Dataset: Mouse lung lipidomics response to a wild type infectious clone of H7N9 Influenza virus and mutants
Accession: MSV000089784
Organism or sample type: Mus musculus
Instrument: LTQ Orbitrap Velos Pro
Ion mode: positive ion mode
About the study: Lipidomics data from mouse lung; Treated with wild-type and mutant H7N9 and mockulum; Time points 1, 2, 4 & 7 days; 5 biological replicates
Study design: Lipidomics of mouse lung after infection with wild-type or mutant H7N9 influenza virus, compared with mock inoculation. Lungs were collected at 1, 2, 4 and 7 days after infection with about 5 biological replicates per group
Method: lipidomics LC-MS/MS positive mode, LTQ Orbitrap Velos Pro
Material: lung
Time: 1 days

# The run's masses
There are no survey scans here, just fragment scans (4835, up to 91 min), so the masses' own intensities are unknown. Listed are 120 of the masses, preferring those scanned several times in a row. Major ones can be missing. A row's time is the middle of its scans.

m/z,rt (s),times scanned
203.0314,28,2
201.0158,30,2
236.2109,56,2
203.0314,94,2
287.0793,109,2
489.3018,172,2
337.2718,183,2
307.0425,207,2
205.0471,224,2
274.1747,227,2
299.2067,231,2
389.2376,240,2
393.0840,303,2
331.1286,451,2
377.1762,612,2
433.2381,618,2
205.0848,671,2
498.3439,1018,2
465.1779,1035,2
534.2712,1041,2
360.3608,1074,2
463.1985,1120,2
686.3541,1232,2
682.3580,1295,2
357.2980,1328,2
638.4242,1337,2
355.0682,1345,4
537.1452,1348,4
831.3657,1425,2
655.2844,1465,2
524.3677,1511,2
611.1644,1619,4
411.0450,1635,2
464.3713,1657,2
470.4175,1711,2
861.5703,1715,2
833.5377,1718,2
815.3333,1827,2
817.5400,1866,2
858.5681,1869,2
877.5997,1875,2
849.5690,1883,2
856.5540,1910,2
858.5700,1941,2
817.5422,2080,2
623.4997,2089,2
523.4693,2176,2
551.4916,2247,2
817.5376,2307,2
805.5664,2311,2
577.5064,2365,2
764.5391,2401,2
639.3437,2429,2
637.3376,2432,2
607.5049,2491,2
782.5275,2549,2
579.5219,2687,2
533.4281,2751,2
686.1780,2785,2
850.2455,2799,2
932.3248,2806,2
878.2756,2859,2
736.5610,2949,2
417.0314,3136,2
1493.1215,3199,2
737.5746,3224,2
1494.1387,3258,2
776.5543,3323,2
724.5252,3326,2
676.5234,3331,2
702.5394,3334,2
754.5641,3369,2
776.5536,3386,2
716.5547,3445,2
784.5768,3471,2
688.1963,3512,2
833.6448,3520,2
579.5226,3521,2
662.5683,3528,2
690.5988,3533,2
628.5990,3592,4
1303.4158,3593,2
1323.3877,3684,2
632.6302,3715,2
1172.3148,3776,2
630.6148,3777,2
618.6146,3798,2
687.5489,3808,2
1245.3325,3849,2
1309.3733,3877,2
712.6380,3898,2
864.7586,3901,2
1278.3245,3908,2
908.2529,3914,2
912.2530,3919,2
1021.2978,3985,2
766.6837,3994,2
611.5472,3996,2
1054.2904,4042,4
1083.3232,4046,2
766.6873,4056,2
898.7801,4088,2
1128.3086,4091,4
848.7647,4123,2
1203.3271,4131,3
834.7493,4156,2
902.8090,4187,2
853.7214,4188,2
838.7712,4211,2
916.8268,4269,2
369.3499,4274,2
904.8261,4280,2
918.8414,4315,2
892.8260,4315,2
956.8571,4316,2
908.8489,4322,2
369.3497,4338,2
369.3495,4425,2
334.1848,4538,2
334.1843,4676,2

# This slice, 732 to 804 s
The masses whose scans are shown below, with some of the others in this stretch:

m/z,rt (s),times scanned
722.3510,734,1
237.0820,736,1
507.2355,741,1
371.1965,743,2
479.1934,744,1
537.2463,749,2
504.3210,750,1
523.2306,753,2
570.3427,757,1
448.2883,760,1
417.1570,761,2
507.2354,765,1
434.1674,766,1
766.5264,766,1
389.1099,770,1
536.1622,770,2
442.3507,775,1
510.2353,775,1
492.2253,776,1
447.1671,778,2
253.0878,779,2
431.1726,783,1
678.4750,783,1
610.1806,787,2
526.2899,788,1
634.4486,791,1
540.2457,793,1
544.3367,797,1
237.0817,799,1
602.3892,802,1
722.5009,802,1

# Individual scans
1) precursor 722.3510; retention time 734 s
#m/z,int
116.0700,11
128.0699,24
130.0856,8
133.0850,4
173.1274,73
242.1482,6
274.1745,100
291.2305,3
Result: Small ions: 130.0856 C6H12NO2+, 128.0699 C6H10NO2+, 116.0700 C5H10NO2+.

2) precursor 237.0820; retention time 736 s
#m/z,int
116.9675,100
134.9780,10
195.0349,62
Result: Likely inorganic or metal-containing ion.

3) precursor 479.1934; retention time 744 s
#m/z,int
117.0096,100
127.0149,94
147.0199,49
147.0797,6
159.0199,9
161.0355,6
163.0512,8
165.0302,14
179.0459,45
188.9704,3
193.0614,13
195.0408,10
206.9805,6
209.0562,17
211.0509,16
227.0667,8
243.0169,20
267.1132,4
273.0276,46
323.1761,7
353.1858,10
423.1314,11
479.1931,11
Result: Likely formula C21H36O8P2 ([M+H]+, ion C21H37O8P2+).
Chance of each structure for C21H36O8P2 [M+H]+:
COP(=O)(OC)OCC1(CO)COP(Oc2ccc(C(C)(C)C)cc2C(C)(C)C)OC1 (in silico): 0.13
none of these: 0.87
Assigned peaks:
479.1931 C21H37O8P2+ precursor
423.1314 C17H29O8P2+
353.1858 C19H30O4P+
323.1761 C18H28O3P+
273.0276 C7H15O7P2+
243.0169 C6H13O6P2+
211.0509 C10H12O3P+
209.0562 C7H14O5P+
206.9805 C2H9O7P2+
195.0408 C6H12O5P+
193.0614 C7H14O4P+
179.0459 C6H12O4P+
165.0302 C5H10O4P+
163.0512 C6H12O3P+
161.0355 C6H10O3P+
159.0199 C6H8O3P+
147.0797 C10H11O+
147.0199 C5H8O3P+
127.0149 C2H8O4P+

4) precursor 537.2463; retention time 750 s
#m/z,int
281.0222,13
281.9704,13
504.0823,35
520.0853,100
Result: Likely siloxane background ion. This scan alone may not settle the call.

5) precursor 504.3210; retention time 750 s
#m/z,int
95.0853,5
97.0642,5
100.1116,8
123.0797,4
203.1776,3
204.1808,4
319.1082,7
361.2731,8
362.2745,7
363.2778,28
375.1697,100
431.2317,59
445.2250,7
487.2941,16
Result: Best ion formula, uncertain: C29H47NO4P+.
Chance of each structure for C29H43O4P [M+NH4]+:
CC(C)(C)c1cc2c(c(C(C)(C)C)c1)OP(=O)(O)Oc1c(cc(C(C)(C)C)cc1C(C)(C)C)C2: 0.28
COP1(=O)Oc2c(cc(C(C)(C)C)cc2C(C)(C)C)-c2cc(C(C)(C)C)cc(C(C)(C)C)c2O1: 0.04
none of these: 0.68
Assigned peaks:
487.2941 C29H44O4P+
431.2317 C25H36O4P+
375.1697 C21H28O4P+
319.1082 C17H20O4P+
97.0642 C6H9O+
95.0853 C7H11+

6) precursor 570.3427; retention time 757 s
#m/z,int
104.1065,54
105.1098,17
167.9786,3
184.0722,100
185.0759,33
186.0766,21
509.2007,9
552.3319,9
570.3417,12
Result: Tentatively the lipid LPC 22:6 (C30H50NO7P, [M+H]+). What was isolated is the M+2 isotope of that ion.

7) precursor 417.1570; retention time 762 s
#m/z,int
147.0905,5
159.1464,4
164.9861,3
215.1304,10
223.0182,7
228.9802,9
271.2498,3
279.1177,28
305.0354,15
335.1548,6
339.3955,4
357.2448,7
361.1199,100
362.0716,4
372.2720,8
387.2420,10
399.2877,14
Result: Best ion formula, uncertain: C19H31O6P2+. This scan alone may not settle the call. Some main peaks are unassigned, so the spectrum may be mixed.

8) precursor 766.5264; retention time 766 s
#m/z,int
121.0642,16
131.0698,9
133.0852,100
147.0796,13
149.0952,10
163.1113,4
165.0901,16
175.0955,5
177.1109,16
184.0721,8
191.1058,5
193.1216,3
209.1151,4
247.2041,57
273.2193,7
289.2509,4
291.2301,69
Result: Tentatively CCCCCCCCCc1ccc(OCCOCCOCCOCCOCCOCCOCCOCCOCCOCCOCCOCCO)cc1 or a related isomer (C39H72O13, [M+NH4]+).
Chance of each structure for C39H72O13 [M+NH4]+:
CCCCCCCCCc1ccc(OCCOCCOCCOCCOCCOCCOCCOCCOCCOCCOCCOCCO)cc1: 0.22
CCC(C)CCC(CC)c1ccc(OCCOCCOCCOCCOCCOCCOCCOCCOCCOCCOCCOCCO)cc1: 0.04
CCCCCCC(C)(C)c1ccc(OCCOCCOCCOCCOCCOCCOCCOCCOCCOCCOCCOCCO)cc1: 0.03
none of these: 0.71
Assigned peaks:
291.2301 C19H31O2+
273.2193 C19H29O+
247.2041 C17H27O+
191.1058 C12H15O2+
177.1109 C8H17O4+
175.0955 C8H15O4+
165.0901 C10H13O2+
163.1113 C11H15O+
149.0952 C10H13O+
147.0796 C10H11O+
133.0852 C6H13O3+
131.0698 C6H11O3+
121.0642 C8H9O+

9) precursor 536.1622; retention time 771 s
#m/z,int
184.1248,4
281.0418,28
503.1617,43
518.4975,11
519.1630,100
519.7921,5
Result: Likely siloxane background ion. This scan alone may not settle the call.

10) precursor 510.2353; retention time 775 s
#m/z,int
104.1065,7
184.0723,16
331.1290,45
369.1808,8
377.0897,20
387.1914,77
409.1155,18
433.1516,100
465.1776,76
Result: Tentative formulas, best first: C31H32N3O4+, score 0.43. Precursor loses C2H7N to 465.1776. Small ions: 104.1065 C5H14NO+.

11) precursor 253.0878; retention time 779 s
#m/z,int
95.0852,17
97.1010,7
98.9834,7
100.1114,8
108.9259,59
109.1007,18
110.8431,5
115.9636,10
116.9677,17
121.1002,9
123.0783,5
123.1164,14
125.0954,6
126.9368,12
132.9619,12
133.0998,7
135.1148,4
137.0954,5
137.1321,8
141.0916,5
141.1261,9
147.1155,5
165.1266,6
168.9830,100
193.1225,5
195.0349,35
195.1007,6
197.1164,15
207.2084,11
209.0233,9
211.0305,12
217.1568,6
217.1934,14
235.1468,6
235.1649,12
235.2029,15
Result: Small ions: 165.1266 C11H17O+, 137.0954 C9H13O+, 125.0954 C8H13O+, 123.1164 C9H15+, 121.1002 C9H13+, 109.1007 C8H13+, 97.1010 C7H13+, 95.0852 C7H11+.

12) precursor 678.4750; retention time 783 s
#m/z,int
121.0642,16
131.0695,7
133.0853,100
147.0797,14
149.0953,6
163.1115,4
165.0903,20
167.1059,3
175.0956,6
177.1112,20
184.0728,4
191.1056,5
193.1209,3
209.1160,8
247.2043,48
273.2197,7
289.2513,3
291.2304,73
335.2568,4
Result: Tentatively CCCCCCCCCc1ccc(OCCOCCOCCOCCOCCOCCOCCOCCOCCOCCO)cc1 or a related isomer (C35H64O11, [M+NH4]+). Likely class: Phenol ethers.
Chance of each structure for C35H64O11 [M+NH4]+:
CCCCCCCCCc1ccc(OCCOCCOCCOCCOCCOCCOCCOCCOCCOCCO)cc1: 0.18
CC(C)CC(C)CC(C)c1ccc(OCCOCCOCCOCCOCCOCCOCCOCCOCCOCCO)cc1: 0.06
CCC(C)CCC(CC)c1ccc(OCCOCCOCCOCCOCCOCCOCCOCCOCCOCCO)cc1: 0.06
CCCCCCC(C)(C)c1ccc(OCCOCCOCCOCCOCCOCCOCCOCCOCCOCCO)cc1: 0.04
CC(C)CCCCCCc1ccc(OCCOCCOCCOCCOCCOCCOCCOCCOCCOCCO)cc1: 0.03
none of these: 0.63
Assigned peaks:
291.2304 C19H31O2+
273.2197 C19H29O+
247.2043 C17H27O+
209.1160 C12H17O3+
191.1056 C12H15O2+
177.1112 C8H17O4+
175.0956 C8H15O4+
165.0903 C10H13O2+
163.1115 C11H15O+
149.0953 C10H13O+
147.0797 C10H11O+
133.0853 C6H13O3+
131.0695 C6H11O3+
121.0642 C8H9O+

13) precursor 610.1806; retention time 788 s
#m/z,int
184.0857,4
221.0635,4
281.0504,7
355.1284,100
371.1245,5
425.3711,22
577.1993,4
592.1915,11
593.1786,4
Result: Likely siloxane background ion. This scan alone may not settle the call.

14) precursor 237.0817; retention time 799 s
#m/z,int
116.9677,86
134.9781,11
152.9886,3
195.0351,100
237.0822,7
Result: Likely inorganic or metal-containing ion.

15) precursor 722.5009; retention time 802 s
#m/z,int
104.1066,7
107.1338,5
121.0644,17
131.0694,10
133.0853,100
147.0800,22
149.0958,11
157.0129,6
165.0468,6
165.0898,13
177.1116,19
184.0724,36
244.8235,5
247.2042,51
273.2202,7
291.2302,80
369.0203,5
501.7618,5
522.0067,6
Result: Tentative formulas, best first: C37H72NO12+, score 0.65. Assuming C37H72NO12+: peaks explained: 291.2302 C19H31O2+, 273.2202 C19H29O+, 247.2042 C17H27O+, 177.1116 C8H17O4+, 165.0898 C10H13O2+, 157.0129 C6H5O5+, 149.0958 C10H13O+, 147.0800 C10H11O+, 133.0853 C6H13O3+, 131.0694 C6H11O3+, 121.0644 C8H9O+.

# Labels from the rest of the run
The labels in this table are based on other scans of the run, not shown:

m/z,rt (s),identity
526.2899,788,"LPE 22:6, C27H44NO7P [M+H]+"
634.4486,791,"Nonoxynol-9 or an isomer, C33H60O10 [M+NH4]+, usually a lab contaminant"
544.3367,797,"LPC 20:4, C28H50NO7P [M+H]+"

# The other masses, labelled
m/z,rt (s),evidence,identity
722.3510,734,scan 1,no label
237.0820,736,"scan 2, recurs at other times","probably an inorganic or metal-containing ion (perhaps background, or a peak's tail)"
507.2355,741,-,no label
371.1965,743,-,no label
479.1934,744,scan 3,probably C21H36O8P2 [M+H]+
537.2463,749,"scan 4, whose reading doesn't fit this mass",no label
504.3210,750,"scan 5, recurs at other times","tentatively C29H47NO4P+ (perhaps background, or a peak's tail)"
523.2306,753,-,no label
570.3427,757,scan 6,perhaps an isotope peak of C30H51NO7P+
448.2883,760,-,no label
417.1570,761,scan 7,tentatively C19H31O6P2+ (the spectrum may be mixed)
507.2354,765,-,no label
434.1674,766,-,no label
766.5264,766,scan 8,"tentatively CCCCCCCCCc1ccc(OCCOCCOCCOCCOCCOCCOCCOCCOCCOCCOCCOCCO)cc1 or an isomer, C39H72O13 [M+NH4]+, usually a lab contaminant"
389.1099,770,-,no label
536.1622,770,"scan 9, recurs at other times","probably a siloxane background ion (perhaps background, or a peak's tail)"
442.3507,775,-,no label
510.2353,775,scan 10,no label
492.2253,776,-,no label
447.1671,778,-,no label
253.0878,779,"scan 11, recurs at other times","no label (perhaps background, or a peak's tail)"
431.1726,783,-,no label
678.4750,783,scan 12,"tentatively CCCCCCCCCc1ccc(OCCOCCOCCOCCOCCOCCOCCOCCOCCOCCO)cc1 or an isomer, C35H64O11 [M+NH4]+, usually a lab contaminant"
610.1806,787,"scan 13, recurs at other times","probably a siloxane background ion (perhaps background, or a peak's tail)"
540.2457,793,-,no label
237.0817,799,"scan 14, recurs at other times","probably an inorganic or metal-containing ion (perhaps background, or a peak's tail)"
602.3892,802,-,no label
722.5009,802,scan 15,no label